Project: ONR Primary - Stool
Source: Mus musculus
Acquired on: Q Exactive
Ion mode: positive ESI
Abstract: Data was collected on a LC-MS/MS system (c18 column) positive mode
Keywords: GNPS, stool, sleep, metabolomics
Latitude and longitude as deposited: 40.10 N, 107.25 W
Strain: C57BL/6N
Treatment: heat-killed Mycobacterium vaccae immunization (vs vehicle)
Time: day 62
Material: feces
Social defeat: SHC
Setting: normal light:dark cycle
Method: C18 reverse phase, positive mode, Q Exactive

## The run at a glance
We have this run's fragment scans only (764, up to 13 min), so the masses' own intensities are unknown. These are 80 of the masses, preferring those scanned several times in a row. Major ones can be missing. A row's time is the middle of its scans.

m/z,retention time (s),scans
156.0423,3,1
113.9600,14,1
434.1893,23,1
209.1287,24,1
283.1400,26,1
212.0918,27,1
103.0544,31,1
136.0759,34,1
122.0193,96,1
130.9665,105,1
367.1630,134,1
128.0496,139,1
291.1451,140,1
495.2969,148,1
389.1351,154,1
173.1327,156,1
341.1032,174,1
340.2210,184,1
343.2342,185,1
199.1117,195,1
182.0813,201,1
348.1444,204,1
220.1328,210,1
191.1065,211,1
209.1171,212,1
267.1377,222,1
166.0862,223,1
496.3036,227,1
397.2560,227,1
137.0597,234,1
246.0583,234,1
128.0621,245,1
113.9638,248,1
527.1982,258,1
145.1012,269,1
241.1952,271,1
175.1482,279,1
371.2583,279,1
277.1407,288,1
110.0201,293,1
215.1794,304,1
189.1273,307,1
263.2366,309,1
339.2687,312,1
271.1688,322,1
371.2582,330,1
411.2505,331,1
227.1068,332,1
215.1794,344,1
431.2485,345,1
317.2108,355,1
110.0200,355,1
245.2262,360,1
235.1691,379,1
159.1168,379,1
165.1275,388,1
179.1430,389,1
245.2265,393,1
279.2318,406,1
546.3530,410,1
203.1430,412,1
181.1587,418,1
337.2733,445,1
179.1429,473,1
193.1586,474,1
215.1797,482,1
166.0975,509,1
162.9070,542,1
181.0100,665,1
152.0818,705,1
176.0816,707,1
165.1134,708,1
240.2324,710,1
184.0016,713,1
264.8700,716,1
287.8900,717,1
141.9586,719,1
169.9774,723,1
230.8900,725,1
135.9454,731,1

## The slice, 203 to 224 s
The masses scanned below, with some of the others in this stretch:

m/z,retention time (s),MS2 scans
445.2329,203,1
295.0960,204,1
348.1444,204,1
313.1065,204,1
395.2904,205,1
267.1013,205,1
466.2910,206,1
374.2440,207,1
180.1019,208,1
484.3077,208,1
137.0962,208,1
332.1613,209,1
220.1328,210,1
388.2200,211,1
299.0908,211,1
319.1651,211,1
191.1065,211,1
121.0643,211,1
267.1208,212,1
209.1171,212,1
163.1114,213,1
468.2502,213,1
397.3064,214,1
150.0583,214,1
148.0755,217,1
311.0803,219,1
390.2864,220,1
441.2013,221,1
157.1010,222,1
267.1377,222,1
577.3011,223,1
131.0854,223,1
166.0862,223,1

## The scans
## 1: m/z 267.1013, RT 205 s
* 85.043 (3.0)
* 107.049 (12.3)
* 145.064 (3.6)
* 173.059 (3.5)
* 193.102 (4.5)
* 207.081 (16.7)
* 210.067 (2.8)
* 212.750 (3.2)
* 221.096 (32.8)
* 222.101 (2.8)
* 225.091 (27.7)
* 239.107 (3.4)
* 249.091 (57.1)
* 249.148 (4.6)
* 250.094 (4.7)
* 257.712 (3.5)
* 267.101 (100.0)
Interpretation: Composition C17H15O3+; not identified further. Confidence 1.00.
Assigned peaks: 107.049 C7H7O+; 145.064 C10H9O+; 173.059 C11H9O2+ loss of C6H6O; 193.102 C15H13+ loss of C2H2O3; 207.081 C15H11O+ loss of C2H4O2; 221.096 C16H13O+ loss of CH2O2; 225.091 C15H13O2+ loss of C2H2O; 239.107 C16H15O2+ loss of CO; 249.091 C17H13O2+ loss of H2O; 267.101 C17H15O3+ precursor

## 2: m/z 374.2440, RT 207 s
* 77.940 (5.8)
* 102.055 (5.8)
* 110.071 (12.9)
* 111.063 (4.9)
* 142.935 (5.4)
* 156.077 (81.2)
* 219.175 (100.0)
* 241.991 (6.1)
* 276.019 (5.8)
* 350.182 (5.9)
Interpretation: C21H32N3O3+; most likely C21H31N3O3 as [M+H]+. No structure assigned. Confidence 0.96.
Assigned peaks: 102.055 C4H8NO2+; 110.071 C5H8N3+; 156.077 C6H10N3O2+; 219.175 C15H23O+
Ranked candidates for C21H31N3O3 [M+H]+: 0.20 CC(C)(C)c1cc(CNC(Cc2cnc[nH]2)C(=O)O)cc(C(C)(C)C)c1O (in silico); 0.80 not listed

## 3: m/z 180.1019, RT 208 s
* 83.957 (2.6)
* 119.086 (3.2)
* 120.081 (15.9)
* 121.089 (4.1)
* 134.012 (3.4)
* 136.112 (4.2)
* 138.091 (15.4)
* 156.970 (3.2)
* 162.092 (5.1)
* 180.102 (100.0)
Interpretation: Composition C10H14NO2+; not identified further. Confidence 0.95.
Assigned peaks: 119.086 C9H11+ loss of CH3NO2; 120.081 C8H10N+ loss of C2H4O2; 121.089 C8H11N+•; 136.112 C9H14N+ loss of CO2; 138.091 C8H12NO+ loss of C2H2O; 162.092 C10H12NO+ loss of H2O; 180.102 C10H14NO2+ precursor

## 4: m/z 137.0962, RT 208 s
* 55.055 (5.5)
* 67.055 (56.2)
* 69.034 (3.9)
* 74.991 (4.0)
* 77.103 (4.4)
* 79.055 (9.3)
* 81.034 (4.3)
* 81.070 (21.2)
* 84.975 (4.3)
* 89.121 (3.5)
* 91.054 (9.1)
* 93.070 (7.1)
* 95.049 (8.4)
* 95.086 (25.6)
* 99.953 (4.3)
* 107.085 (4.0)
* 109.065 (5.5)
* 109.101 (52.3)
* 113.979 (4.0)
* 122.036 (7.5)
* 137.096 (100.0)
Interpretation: Composition C9H13O+; not identified further. Confidence 1.00.
Assigned peaks: 55.055 C4H7+ loss of C5H6O; 67.055 C5H7+ loss of C4H6O; 69.034 C4H5O+ loss of C5H8; 79.055 C6H7+ loss of C3H6O; 81.034 C5H5O+ loss of C4H8; 81.070 C6H9+ loss of C3H4O; 91.054 C7H7+ loss of C2H6O; 93.070 C7H9+ loss of C2H4O; 95.049 C6H7O+ loss of C3H6; 95.086 C7H11+ loss of C2H2O; 107.085 C8H11+ loss of CH2O; 109.065 C7H9O+ loss of C2H4; 109.101 C8H13+ loss of CO; 137.096 C9H13O+ precursor

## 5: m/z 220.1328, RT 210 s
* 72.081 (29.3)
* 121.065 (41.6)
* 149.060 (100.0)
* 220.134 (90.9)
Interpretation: Composition C13H18NO2+; not identified further. Confidence 1.00.
Assigned peaks: 72.081 C4H10N+; 121.065 C8H9O+ loss of C5H9NO; 149.060 C9H9O2+ loss of C4H9N; 220.134 C13H18NO2+ precursor

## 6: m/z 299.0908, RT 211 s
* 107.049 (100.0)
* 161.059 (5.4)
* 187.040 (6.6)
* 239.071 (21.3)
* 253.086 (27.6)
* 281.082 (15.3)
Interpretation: Composition C17H15O5+; not identified further. Confidence 1.00.
Assigned peaks: 107.049 C7H7O+; 161.059 C10H9O2+; 187.040 C11H7O3+; 239.071 C15H11O3+ loss of C2H4O2; 253.086 C16H13O3+ loss of CH2O2; 281.082 C17H13O4+ loss of H2O

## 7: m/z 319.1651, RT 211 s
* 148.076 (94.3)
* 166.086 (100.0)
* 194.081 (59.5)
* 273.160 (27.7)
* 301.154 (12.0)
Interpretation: C17H23N2O4+; most likely C17H22N2O4 as [M+H]+. No structure assigned. Confidence 0.95.
Assigned peaks: 148.076 C9H10NO+; 166.086 C9H12NO2+; 194.081 C10H12NO3+; 273.160 C16H21N2O2+ loss of CH2O2; 301.154 C17H21N2O3+ loss of H2O

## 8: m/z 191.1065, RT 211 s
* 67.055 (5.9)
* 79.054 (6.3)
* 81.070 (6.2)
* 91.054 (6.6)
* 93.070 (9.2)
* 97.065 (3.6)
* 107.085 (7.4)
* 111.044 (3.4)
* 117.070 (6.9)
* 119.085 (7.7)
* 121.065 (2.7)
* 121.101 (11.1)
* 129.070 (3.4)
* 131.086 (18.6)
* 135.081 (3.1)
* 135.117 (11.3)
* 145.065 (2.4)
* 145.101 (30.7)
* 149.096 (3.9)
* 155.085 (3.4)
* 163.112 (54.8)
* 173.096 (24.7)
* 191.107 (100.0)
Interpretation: Composition C12H15O2+; not identified further. Confidence 1.00.
Assigned peaks: 67.055 C5H7+; 79.054 C6H7+; 81.070 C6H9+; 91.054 C7H7+; 93.070 C7H9+ loss of C5H6O2; 97.065 C6H9O+ loss of C6H6O; 107.085 C8H11+ loss of C4H4O2; 111.044 C6H7O2+ loss of C6H8; 117.070 C9H9+ loss of C3H6O2; 119.085 C9H11+ loss of C3H4O2; 121.065 C8H9O+ loss of C4H6O; 121.101 C9H13+ loss of C3H2O2; 129.070 C10H9+ loss of C2H6O2; 131.086 C10H11+ loss of C2H4O2; 135.081 C9H11O+ loss of C3H4O; 135.117 C10H15+ loss of C2O2; 145.065 C10H9O+ loss of C2H6O; 145.101 C11H13+ loss of CH2O2; 149.096 C10H13O+ loss of C2H2O; 155.085 C12H11+ loss of 2 H2O; 163.112 C11H15O+ loss of CO; 173.096 C12H13O+ loss of H2O; 191.107 C12H15O2+ precursor

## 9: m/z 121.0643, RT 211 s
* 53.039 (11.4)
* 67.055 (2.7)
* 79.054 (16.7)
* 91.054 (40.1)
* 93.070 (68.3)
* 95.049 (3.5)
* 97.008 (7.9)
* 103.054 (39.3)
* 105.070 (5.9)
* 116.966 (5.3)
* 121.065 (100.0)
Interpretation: Composition C8H9O+; not identified further. Confidence 1.00.
Assigned peaks: 53.039 C4H5+ loss of C4H4O; 67.055 C5H7+ loss of C3H2O; 79.054 C6H7+ loss of C2H2O; 91.054 C7H7+ loss of CH2O; 93.070 C7H9+ loss of CO; 95.049 C6H7O+ loss of C2H2; 103.054 C8H7+ loss of H2O; 121.065 C8H9O+ precursor

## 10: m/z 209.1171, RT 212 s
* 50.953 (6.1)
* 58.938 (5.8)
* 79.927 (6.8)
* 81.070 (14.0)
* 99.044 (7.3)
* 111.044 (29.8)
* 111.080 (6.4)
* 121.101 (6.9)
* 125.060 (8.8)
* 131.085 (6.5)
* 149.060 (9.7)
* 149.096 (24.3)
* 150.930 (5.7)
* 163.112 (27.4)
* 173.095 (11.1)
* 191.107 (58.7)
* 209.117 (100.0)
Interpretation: Composition C12H17O3+; not identified further. Confidence 0.99.
Assigned peaks: 81.070 C6H9+; 99.044 C5H7O2+; 111.044 C6H7O2+ loss of C6H10O; 111.080 C7H11O+ loss of C5H6O2; 121.101 C9H13+ loss of C3H4O3; 125.060 C7H9O2+ loss of C5H8O; 131.085 C10H11+ loss of C2H6O3; 149.060 C9H9O2+ loss of C3H8O; 149.096 C10H13O+ loss of C2H4O2; 163.112 C11H15O+ loss of CH2O2; 173.095 C12H13O+ loss of 2 H2O; 191.107 C12H15O2+ loss of H2O; 209.117 C12H17O3+ precursor
Ranked candidates for C12H16O3 [M+H]+: 0.11 Oudenone, CCCC1CCC(=C2C(=O)CCC2=O)O1; 0.03 9-hydroxy-8-oxatricyclo[7.3.1.02,7]tridec-2(7)-en-3-one, O=C1CCCC2=C1C1CCCC(O)(C1)O2; 0.86 not listed

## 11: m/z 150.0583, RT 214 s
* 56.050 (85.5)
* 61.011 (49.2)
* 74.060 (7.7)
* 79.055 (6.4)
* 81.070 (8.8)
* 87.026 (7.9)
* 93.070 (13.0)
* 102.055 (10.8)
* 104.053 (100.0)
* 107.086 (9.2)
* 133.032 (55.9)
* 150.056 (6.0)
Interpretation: C5H11NO2S, seen as [M+H]+. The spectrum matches Methionine, CSCCC(N)C(=O)O (MSI level 2).
Assigned peaks: 56.050 C3H6N+ loss of C2H6O2S; 61.011 C2H5S+ loss of C3H7NO2; 74.060 C3H8NO+ loss of C2H4OS; 87.026 C4H7S+ loss of CH5NO2; 102.055 C4H8NO2+ loss of CH4S; 104.053 C4H10NS+ loss of CH2O2; 133.032 C5H9O2S+ loss of NH3

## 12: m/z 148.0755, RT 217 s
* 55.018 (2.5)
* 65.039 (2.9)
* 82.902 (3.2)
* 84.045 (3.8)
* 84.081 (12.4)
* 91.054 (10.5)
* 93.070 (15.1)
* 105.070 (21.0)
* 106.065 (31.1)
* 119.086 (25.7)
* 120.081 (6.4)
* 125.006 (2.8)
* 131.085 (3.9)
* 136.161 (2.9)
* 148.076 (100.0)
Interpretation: Composition C9H10NO+; not identified further. Confidence 0.99.
Assigned peaks: 55.018 C3H3O+ loss of C6H7N; 65.039 C5H5+ loss of C4H5NO; 84.045 C4H6NO+ loss of C5H4; 91.054 C7H7+ loss of C2H3NO; 93.070 C7H9+ loss of C2HNO; 105.070 C8H9+ loss of HNCO; 106.065 C7H8N+ loss of C2H2O; 120.081 C8H10N+ loss of CO; 148.076 C9H10NO+ precursor

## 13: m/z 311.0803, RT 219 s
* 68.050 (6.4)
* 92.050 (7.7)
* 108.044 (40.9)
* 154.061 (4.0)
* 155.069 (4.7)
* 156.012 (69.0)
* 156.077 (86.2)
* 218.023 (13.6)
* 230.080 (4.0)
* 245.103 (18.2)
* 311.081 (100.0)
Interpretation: Putatively Sulfadimethoxine (C12H14N4O4S, [M+H]+): COc1cc(NS(=O)(=O)c2ccc(N)cc2)nc(OC)n1 Ambiguous: Sulfadoxine (COc1ncnc(NS(=O)(=O)c2ccc(N)cc2)c1OC) fits too.
Assigned peaks: 92.050 C6H6N+; 108.044 C6H6NO+; 154.061 C6H8N3O2+; 156.012 C6H6NO2S+; 156.077 C6H10N3O2+; 218.023 C6H8N3O4S+ loss of C6H7N; 245.103 C12H13N4O2+ loss of H2O2S; 311.081 C12H15N4O4S+ precursor

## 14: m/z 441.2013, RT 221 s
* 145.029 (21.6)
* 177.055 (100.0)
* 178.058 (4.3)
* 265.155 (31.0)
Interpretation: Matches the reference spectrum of Diferuloyl putrescine. Formula C24H28N2O6, ion [M+H]+, structure COc1cc(C=CC(=O)NCCCCNC(=O)C=Cc2ccc(O)c(OC)c2)ccc1O.
Assigned peaks: 145.029 C9H5O2+; 177.055 C10H9O3+ feruloyl acylium; 265.155 C14H21N2O3+ from *NCCCCNC(=O)C=Cc1ccc(O)c(OC)c1

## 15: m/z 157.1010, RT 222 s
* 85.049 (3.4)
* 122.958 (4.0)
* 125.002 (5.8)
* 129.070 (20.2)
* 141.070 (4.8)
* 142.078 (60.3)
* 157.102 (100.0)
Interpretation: Composition C12H13+; not identified further. Confidence 1.00.
Assigned peaks: 129.070 C10H9+ loss of C2H4; 141.070 C11H9+ loss of CH4; 142.078 C11H10+•; 157.102 C12H13+ precursor

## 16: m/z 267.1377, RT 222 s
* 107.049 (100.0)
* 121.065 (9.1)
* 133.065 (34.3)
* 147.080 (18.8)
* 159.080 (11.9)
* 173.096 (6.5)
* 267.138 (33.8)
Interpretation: Composition C18H19O2+; not identified further. Confidence 1.00.
Assigned peaks: 107.049 C7H7O+; 121.065 C8H9O+; 133.065 C9H9O+; 147.080 C10H11O+; 159.080 C11H11O+; 173.096 C12H13O+ loss of C6H6O; 267.138 C18H19O2+ precursor

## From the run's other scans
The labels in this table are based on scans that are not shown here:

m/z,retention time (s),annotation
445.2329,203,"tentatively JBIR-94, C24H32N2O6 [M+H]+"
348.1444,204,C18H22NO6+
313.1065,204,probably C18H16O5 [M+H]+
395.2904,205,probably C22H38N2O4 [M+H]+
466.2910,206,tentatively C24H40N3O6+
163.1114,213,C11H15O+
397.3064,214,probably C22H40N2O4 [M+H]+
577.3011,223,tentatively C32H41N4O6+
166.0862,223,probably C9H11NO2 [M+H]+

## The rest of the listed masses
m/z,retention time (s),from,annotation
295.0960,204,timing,probably [M+H-H2O]+ of the molecule that gives 313.1065 (C18H16O5)
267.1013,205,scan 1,C17H15O3+
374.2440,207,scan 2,probably C21H31N3O3 [M+H]+
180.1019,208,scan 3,C10H14NO2+
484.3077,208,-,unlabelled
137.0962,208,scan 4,C9H13O+
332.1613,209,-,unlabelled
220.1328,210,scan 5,C13H18NO2+
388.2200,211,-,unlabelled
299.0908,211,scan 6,C17H15O5+
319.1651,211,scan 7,probably C17H22N2O4 [M+H]+
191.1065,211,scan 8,C12H15O2+
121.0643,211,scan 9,C8H9O+
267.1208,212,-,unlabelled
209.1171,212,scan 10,C12H17O3+
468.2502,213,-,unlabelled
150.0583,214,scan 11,"putatively Methionine, C5H11NO2S [M+H]+"
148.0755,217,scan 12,C9H10NO+
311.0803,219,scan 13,"putatively Sulfadimethoxine or an isomer, C12H14N4O4S [M+H]+, often an added standard"
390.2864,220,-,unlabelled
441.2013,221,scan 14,"putatively Diferuloyl putrescine, C24H28N2O6 [M+H]+"
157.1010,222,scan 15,C12H13+
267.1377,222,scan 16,C18H19O2+
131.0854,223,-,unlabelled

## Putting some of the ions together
- At 204 s, 2 masses probably come from one molecule, C18H16O5: 313.1065 [M+H]+ and 295.0960 [M+H-H2O]+.